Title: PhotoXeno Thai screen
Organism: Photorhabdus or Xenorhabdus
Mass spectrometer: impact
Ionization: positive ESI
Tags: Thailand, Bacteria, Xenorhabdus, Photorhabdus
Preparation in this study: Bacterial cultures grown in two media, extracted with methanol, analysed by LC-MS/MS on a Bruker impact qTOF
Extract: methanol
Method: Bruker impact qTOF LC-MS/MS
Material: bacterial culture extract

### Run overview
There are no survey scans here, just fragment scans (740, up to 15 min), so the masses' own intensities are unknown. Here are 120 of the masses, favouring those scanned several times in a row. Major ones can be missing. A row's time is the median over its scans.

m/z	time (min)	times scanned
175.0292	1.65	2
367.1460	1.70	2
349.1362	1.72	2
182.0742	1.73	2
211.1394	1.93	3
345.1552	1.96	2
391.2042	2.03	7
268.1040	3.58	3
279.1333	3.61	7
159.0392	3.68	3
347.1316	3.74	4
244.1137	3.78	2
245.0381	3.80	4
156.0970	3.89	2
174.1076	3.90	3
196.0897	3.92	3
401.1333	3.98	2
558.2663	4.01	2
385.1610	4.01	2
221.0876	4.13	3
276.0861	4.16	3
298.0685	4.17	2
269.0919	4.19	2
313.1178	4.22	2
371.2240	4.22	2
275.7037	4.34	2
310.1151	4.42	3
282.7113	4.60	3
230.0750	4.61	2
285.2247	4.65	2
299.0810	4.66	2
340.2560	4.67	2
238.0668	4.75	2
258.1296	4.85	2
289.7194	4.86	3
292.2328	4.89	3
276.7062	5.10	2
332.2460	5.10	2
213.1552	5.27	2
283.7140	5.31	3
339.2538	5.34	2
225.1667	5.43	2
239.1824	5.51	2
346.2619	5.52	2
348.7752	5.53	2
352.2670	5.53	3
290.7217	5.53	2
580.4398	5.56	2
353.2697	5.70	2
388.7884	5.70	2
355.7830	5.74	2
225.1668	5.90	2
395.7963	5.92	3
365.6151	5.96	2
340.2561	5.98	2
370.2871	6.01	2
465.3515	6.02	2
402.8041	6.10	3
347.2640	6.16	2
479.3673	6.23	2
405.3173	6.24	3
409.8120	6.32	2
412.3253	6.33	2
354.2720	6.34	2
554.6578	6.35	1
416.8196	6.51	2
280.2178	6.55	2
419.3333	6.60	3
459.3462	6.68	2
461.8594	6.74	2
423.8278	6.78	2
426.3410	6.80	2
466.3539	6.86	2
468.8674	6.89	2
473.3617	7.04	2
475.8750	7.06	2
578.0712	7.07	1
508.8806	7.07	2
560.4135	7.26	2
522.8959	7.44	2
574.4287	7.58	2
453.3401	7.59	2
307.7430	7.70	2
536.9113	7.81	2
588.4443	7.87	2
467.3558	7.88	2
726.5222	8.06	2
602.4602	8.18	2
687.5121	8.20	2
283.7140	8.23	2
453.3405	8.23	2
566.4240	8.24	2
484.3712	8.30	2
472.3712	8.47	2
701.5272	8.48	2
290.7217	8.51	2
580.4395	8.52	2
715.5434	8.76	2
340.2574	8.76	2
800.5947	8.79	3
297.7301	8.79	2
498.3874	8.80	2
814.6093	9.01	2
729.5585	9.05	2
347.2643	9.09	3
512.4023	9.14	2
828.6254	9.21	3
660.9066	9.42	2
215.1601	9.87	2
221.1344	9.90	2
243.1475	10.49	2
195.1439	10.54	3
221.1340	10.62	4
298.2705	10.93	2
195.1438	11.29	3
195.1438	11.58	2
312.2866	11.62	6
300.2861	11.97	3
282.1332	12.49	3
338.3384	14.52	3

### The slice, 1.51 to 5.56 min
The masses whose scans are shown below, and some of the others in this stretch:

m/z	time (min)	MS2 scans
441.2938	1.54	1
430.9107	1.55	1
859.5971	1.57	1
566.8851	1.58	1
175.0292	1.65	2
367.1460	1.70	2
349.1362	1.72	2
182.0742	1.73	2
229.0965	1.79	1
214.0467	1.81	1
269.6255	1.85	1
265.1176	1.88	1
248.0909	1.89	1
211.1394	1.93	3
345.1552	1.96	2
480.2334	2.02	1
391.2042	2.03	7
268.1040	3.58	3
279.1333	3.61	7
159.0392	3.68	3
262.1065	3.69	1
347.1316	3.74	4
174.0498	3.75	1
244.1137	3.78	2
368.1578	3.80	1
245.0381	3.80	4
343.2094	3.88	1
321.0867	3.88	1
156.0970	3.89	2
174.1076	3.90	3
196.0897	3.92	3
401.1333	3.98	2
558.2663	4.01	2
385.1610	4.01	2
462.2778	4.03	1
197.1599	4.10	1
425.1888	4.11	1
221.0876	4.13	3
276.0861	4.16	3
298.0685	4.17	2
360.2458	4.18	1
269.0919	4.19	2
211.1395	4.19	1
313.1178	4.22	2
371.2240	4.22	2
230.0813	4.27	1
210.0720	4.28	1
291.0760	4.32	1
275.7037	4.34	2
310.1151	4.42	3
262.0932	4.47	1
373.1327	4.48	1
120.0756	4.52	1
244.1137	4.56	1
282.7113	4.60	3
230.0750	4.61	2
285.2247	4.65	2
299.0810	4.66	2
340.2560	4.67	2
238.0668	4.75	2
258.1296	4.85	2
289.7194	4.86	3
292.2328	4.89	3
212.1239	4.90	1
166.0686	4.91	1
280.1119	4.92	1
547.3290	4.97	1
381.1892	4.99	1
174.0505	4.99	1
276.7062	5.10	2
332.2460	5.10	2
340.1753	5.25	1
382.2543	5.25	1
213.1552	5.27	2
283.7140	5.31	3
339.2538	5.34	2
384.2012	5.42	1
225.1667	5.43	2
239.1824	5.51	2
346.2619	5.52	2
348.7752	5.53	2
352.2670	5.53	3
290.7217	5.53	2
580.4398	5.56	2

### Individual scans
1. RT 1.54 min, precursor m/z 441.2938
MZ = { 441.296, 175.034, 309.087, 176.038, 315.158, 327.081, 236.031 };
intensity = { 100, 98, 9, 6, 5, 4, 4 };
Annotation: [M+Na]+ of C26H42O4; a weak lead is Diisononyl phthalate, CC(C)CCCCCCOC(=O)c1ccccc1C(=O)OCCCCCCC(C)C or something close to it.
Annotated peaks: 175.034 C8H8NaO3+; 315.158 C17H24NaO4+; 441.296 precursor

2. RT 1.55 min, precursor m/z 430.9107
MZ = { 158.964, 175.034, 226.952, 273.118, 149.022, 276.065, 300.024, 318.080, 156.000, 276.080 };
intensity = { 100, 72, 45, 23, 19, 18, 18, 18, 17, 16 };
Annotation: Reads as salt cluster ion. This scan alone may not settle the call.

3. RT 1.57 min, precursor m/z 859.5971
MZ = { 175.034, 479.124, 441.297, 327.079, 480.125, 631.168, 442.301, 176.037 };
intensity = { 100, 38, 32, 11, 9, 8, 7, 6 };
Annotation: Appears at about the same time as scan 1, and together they fit one molecule, C26H42O4, as [M+Na]+ there and [2M+Na]+ here. So this ion is probably C52H84NaO8+.
Candidates for C26H42O4 [2M+Na]+, with the chance of each: 21% Diisononyl phthalate, CC(C)CCCCCCOC(=O)c1ccccc1C(=O)OCCCCCCC(C)C; 8% bis(2,4-dimethylheptyl) benzene-1,2-dicarboxylate, CCCC(C)CC(C)COC(=O)c1ccccc1C(=O)OCC(C)CC(C)CCC; 7% Bis(3,5,5-trimethylhexyl) phthalate, CC(CCOC(=O)c1ccccc1C(=O)OCCC(C)CC(C)(C)C)CC(C)(C)C; 4% Dinonyl phthalate, CCCCCCCCCOC(=O)c1ccccc1C(=O)OCCCCCCCCC; 3% bis(2,6-dimethylheptyl) benzene-1,2-dicarboxylate, CC(C)CCCC(C)COC(=O)c1ccccc1C(=O)OCC(C)CCCC(C)C; 57% other
Annotated peaks: 175.034 C8H8NaO3+

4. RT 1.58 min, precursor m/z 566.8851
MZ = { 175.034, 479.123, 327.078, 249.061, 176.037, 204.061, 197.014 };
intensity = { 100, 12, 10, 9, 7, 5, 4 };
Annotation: Reads as salt cluster ion. This scan alone may not settle the call.

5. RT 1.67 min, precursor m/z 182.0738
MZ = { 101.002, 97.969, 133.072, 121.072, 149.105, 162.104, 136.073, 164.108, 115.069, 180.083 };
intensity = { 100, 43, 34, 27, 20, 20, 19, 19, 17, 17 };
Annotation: Unassigned.

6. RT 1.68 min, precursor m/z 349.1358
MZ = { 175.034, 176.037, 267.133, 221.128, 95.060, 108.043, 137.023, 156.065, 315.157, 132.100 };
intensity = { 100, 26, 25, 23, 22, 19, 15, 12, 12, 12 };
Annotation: Tentative formulas, best first: C17H21N2O6+ 0.33.

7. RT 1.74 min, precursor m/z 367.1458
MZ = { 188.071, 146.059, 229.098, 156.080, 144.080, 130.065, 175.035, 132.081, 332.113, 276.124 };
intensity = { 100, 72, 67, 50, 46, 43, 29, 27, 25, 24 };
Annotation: [M+H]+ of C17H22N2O7; best candidate, uncertain: 1-beta-D-Glucopyranosyl-L-tryptophan, NC(Cc1cn(C2OC(CO)C(O)C(O)C2O)c2ccccc12)C(=O)O. Class: Nucleoside and nucleotide analogues.
Candidates for C17H22N2O7 [M+H]+, with the chance of each: 70% 1-beta-D-Glucopyranosyl-L-tryptophan, NC(Cc1cn(C2OC(CO)C(O)C(O)C2O)c2ccccc12)C(=O)O; 9% Tryptophan 2-C-mannoside, NC(Cc1c(C2OC(CO)C(O)C(O)C2O)[nH]c2ccccc12)C(=O)O; 21% other
Annotated peaks: 130.065 C9H8N+; 132.081 C9H10N+; 144.080 C10H10N+; 146.059 C9H8NO+; 156.080 C11H10N+; 175.035 C5H7N2O5+; 188.071 C11H10NO2+; 229.098 C13H13N2O2+; 276.124 C15H18NO4+ loss of C2H5NO3; 332.113 C17H18NO6+ loss of H2O + NH3

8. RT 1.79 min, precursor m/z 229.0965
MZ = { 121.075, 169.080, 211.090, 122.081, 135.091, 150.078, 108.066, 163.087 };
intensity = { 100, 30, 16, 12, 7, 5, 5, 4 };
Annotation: Best ion formula, uncertain: C13H13N2O2+.
Annotated peaks: 121.075 C7H9N2+; 163.087 C9H11N2O+ loss of C4H2O

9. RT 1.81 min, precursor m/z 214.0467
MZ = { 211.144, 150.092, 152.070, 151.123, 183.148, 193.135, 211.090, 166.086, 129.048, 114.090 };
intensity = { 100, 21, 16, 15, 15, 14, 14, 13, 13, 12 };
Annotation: Unknown.

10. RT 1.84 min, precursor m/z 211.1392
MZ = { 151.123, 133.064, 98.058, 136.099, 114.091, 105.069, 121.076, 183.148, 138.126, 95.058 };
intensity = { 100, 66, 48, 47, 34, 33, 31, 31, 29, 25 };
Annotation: Unknown.

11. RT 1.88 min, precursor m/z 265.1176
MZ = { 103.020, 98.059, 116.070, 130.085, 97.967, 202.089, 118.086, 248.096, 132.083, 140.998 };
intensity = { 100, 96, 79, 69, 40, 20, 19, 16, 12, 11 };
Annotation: Fragments with one fitting formula: 118.086 C5H12NO2+, 116.070 C5H10NO2+. Tentative formulas, best first: C10H21N2O4S+ 0.28.

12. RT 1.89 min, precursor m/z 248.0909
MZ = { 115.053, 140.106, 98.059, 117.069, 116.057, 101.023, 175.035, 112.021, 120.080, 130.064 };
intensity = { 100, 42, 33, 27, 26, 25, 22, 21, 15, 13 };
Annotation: Best ion formula, uncertain: C13H14NO4+.
Annotated peaks: 98.059 C5H8NO+; 101.023 C4H5O3+; 115.053 C9H7+; 117.069 C9H9+; 120.080 C8H10N+; 130.064 C9H8N+

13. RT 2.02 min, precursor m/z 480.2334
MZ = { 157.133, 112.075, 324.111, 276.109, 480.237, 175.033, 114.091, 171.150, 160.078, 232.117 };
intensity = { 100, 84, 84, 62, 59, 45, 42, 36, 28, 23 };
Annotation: Fragments with one fitting formula: 171.150 C9H19N2O+.

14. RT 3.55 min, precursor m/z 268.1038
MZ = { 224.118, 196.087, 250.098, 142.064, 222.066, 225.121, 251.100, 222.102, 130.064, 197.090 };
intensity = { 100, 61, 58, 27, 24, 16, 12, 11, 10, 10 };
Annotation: Ion C15H14N3O2+, likely [M+H]+ of C15H13N3O2; structure open. Class: Indoles and derivatives.
Candidates for C15H13N3O2 [M+H]+, with the chance of each: 13% O=C(O)c1c(-c2c[nH]c3ccccc23)nc2n1CCC2 (in silico); 87% other
Annotated peaks: 130.064 C9H8N+; 142.064 C10H8N+; 196.087 C12H10N3+ loss of C3H4O2; 222.102 C14H12N3+ loss of CH2O2; 224.118 C14H14N3+ loss of CO2; 250.098 C15H12N3O+ loss of H2O

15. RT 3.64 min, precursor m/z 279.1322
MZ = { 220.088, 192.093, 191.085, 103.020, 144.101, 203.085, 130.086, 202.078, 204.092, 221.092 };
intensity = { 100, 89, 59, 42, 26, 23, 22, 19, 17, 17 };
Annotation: Tentative formulas, best first: C11H23N2O4S+ 0.26.

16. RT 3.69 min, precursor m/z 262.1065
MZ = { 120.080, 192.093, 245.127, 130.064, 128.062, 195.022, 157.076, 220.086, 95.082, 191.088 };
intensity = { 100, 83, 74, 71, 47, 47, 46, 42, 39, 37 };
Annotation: Mass differences fit C5H8O4 to 130.064.

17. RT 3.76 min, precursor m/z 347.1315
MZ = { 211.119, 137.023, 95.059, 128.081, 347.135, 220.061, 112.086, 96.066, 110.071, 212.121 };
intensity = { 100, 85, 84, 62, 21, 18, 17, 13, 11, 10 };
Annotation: Ion C16H19N4O5+, likely [M+H]+ of C16H18N4O5; structure open.
Annotated peaks: 95.059 C5H7N2+; 110.071 C5H8N3+; 112.086 C5H10N3+; 128.081 C5H10N3O+; 137.023 C7H5O3+; 211.119 C9H15N4O2+; 220.061 C11H10NO4+; 347.135 precursor

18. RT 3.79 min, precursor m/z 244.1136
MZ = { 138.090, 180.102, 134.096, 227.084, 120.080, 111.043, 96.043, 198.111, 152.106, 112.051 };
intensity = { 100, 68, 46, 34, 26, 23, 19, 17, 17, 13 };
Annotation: Best ion formula, uncertain: C11H18NO5+. This spectrum alone may not be enough to confirm it.
Annotated peaks: 96.043 C5H6NO+; 111.043 C6H7O2+; 120.080 C8H10N+; 134.096 C9H12N+; 138.090 C8H12NO+; 152.106 C9H14NO+ loss of C2H4O4; 180.102 C10H14NO2+ loss of CH2O2 + H2O; 198.111 C10H16NO3+ loss of CH2O2

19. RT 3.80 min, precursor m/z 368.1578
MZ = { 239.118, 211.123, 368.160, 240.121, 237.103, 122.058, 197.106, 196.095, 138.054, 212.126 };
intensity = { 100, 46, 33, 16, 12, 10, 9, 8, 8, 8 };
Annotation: Best ion formula, uncertain: C20H22N3O4+.
Annotated peaks: 122.058 C7H8NO+; 138.054 C7H8NO2+; 196.095 C10H14NO3+; 197.106 C13H13N2+; 211.123 C14H15N2+; 237.103 C15H13N2O+; 239.118 C15H15N2O+; 368.160 precursor

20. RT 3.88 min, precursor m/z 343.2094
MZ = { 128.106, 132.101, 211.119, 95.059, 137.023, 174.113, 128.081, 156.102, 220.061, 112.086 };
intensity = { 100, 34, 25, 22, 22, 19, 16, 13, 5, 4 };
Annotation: Tentative formulas, best first: C19H27N4O2+ 0.46.

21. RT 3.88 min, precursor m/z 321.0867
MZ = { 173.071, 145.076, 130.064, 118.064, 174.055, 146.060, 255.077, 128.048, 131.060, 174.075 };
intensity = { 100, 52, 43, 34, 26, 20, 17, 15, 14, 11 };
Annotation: Tentative formulas, best first: C15H14FN2O5+ 0.72; C15H17N2O4S+ 0.12; C18H13N2O4+ 0.10. Top candidate: [M+H]+ of C15H13FN2O5.

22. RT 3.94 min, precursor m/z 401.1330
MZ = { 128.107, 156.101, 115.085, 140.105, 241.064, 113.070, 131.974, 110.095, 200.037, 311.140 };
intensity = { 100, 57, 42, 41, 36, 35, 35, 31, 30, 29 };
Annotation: Fragments with one fitting formula: 115.085 C5H11N2O+.

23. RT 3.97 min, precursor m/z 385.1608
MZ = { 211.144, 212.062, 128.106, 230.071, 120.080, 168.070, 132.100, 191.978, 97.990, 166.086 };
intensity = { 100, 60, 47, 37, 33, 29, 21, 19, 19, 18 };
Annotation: Unknown.

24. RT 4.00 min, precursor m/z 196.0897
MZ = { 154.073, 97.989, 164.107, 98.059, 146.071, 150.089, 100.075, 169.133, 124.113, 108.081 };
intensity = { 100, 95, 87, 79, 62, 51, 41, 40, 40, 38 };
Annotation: Fragments with one fitting formula: 108.081 C7H10N+.

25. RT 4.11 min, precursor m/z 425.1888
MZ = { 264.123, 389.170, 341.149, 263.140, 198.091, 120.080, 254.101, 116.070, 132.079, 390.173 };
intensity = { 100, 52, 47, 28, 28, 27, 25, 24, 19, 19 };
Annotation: Ion C20H29N2O8+, likely [M+H]+ of C20H28N2O8; structure open.
Candidates for C20H28N2O8 [M+H]+, with the chance of each: 19% O=C(CNC(Cc1ccccc1)C(=O)N1CCCC1C(=O)O)C(O)C(O)C(O)CO (in silico); 4% O=C(O)C1CCCN1C(=O)C(Cc1ccccc1)NCC1(O)OC(CO)C(O)C1O (in silico); 77% other
Annotated peaks: 116.070 C5H10NO2+; 120.080 C8H10N+; 132.079 C9H10N+; 198.091 C13H12NO+; 254.101 C12H16NO5+; 264.123 C14H18NO4+; 341.149 C19H21N2O4+; 389.170 C20H25N2O6+ loss of 2 H2O

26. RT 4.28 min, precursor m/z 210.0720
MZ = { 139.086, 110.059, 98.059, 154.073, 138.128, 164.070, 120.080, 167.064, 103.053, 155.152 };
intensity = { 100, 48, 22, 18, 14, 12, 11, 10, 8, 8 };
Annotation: Not annotated.

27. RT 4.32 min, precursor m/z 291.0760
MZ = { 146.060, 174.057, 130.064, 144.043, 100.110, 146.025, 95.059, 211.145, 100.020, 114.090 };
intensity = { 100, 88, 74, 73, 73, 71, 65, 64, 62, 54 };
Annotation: Fragments with one fitting formula: 100.110 C6H14N+. Tentative formulas, best first: C14H15N2O3S+ 0.32.

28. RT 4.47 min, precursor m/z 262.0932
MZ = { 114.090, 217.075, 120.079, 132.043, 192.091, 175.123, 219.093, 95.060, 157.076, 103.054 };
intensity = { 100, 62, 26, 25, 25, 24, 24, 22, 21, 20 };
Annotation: Best ion formula, uncertain: C16H12N3O+. This scan alone may not settle the call.

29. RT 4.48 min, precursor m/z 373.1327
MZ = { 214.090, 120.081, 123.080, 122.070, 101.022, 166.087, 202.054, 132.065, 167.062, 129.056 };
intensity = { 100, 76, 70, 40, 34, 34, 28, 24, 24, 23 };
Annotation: Tentative formulas, best first: C14H21N4O8+ 0.12.

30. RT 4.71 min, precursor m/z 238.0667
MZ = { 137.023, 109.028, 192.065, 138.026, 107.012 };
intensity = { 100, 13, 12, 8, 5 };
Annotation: Ion C11H12NO5+, likely [M+H]+ of C11H11NO5; structure open.
Candidates for C11H11NO5 [M+H]+, with the chance of each: 19% CC1OC(c2cccc(O)c2O)=NC1C(=O)O; 81% other
Annotated peaks: 109.028 C6H5O2+; 137.023 C7H5O3+; 192.065 C10H10NO3+ loss of CH2O2

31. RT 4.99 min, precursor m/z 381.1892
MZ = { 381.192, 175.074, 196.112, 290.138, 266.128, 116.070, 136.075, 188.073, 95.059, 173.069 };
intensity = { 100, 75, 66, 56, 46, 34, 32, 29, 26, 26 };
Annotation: Fragments with one fitting formula: 116.070 C5H10NO2+. Tentative formulas, best first: C21H25N4O3+ 0.35.

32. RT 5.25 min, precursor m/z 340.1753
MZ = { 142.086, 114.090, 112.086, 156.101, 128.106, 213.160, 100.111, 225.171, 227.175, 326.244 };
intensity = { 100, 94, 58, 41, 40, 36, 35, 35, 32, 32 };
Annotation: Fragments with one fitting formula: 100.111 C6H14N+. Tentative formulas, best first: C17H27ClN3O2+ 0.10.

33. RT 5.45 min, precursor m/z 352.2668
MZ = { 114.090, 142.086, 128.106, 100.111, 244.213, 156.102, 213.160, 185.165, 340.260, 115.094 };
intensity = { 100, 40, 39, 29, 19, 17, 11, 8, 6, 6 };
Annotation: Fragments with one fitting formula: 100.111 C6H14N+. Tentative formulas, best first: C17H38NO6+ 0.45.

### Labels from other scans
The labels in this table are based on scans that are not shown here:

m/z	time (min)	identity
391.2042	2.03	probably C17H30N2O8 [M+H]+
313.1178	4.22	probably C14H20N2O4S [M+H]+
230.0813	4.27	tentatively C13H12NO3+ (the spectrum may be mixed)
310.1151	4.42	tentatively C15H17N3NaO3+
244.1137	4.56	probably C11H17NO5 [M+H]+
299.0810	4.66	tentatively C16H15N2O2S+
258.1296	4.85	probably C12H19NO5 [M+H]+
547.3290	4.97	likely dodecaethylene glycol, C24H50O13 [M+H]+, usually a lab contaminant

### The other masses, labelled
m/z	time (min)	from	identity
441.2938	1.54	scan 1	tentatively Diisononyl phthalate or an isomer, C26H42O4 [M+Na]+, usually a lab contaminant
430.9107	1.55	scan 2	probably a salt cluster ion
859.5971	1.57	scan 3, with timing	probably [2M+Na]+ of the molecule that gives 441.2938 (tentatively Diisononyl phthalate or an isomer), usually a lab contaminant
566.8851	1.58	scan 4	probably a salt cluster ion
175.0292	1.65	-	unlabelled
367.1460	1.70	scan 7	tentatively 1-beta-D-Glucopyranosyl-L-tryptophan, C17H22N2O7 [M+H]+
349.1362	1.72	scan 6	unlabelled
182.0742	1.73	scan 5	unlabelled
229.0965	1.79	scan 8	tentatively C13H13N2O2+
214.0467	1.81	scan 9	unlabelled
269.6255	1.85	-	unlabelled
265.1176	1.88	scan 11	unlabelled
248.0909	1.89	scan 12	tentatively C13H14NO4+
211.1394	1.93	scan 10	unlabelled
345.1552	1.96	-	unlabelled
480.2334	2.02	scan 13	unlabelled
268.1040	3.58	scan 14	probably C15H13N3O2 [M+H]+
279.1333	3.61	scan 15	unlabelled
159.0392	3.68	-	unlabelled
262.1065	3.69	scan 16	unlabelled
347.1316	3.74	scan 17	probably C16H18N4O5 [M+H]+
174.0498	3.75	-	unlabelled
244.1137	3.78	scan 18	tentatively C11H18NO5+
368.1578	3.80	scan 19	tentatively C20H22N3O4+
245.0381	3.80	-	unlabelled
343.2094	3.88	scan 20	unlabelled
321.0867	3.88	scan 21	unlabelled
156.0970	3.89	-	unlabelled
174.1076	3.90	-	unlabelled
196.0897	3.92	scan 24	unlabelled
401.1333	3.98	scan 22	unlabelled
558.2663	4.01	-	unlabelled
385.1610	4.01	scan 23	unlabelled
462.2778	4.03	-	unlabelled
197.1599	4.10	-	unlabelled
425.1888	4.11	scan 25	probably C20H28N2O8 [M+H]+
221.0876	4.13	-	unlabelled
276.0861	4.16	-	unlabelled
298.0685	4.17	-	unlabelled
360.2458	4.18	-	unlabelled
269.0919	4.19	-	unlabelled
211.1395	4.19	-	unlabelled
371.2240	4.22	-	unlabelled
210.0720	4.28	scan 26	unlabelled
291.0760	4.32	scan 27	unlabelled
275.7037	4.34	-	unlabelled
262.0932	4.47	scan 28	tentatively C16H12N3O+
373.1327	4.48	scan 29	unlabelled
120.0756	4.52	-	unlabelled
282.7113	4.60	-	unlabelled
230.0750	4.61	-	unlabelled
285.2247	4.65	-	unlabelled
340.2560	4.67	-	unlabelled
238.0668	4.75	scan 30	probably C11H11NO5 [M+H]+
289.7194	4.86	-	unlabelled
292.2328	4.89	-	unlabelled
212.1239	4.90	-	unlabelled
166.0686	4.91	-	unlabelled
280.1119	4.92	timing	probably [M+Na]+ of the molecule that gives 258.1296 (C12H19NO5)
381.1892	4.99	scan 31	unlabelled
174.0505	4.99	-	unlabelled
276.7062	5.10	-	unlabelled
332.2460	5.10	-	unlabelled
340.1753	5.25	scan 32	unlabelled
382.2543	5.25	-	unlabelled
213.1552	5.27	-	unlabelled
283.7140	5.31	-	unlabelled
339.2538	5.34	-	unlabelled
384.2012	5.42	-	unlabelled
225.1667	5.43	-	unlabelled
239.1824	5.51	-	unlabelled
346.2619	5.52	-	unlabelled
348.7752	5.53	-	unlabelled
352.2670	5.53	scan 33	unlabelled
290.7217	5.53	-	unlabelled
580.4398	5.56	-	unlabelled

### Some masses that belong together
- At 1.54 min, 2 masses probably come from one molecule, tentatively Diisononyl phthalate or an isomer (C26H42O4), usually a lab contaminant: 441.2938 [M+Na]+ and 859.5971 [2M+Na]+.
- At 4.85 min, 2 masses probably come from one molecule, C12H19NO5: 258.1296 [M+H]+ and 280.1119 [M+Na]+.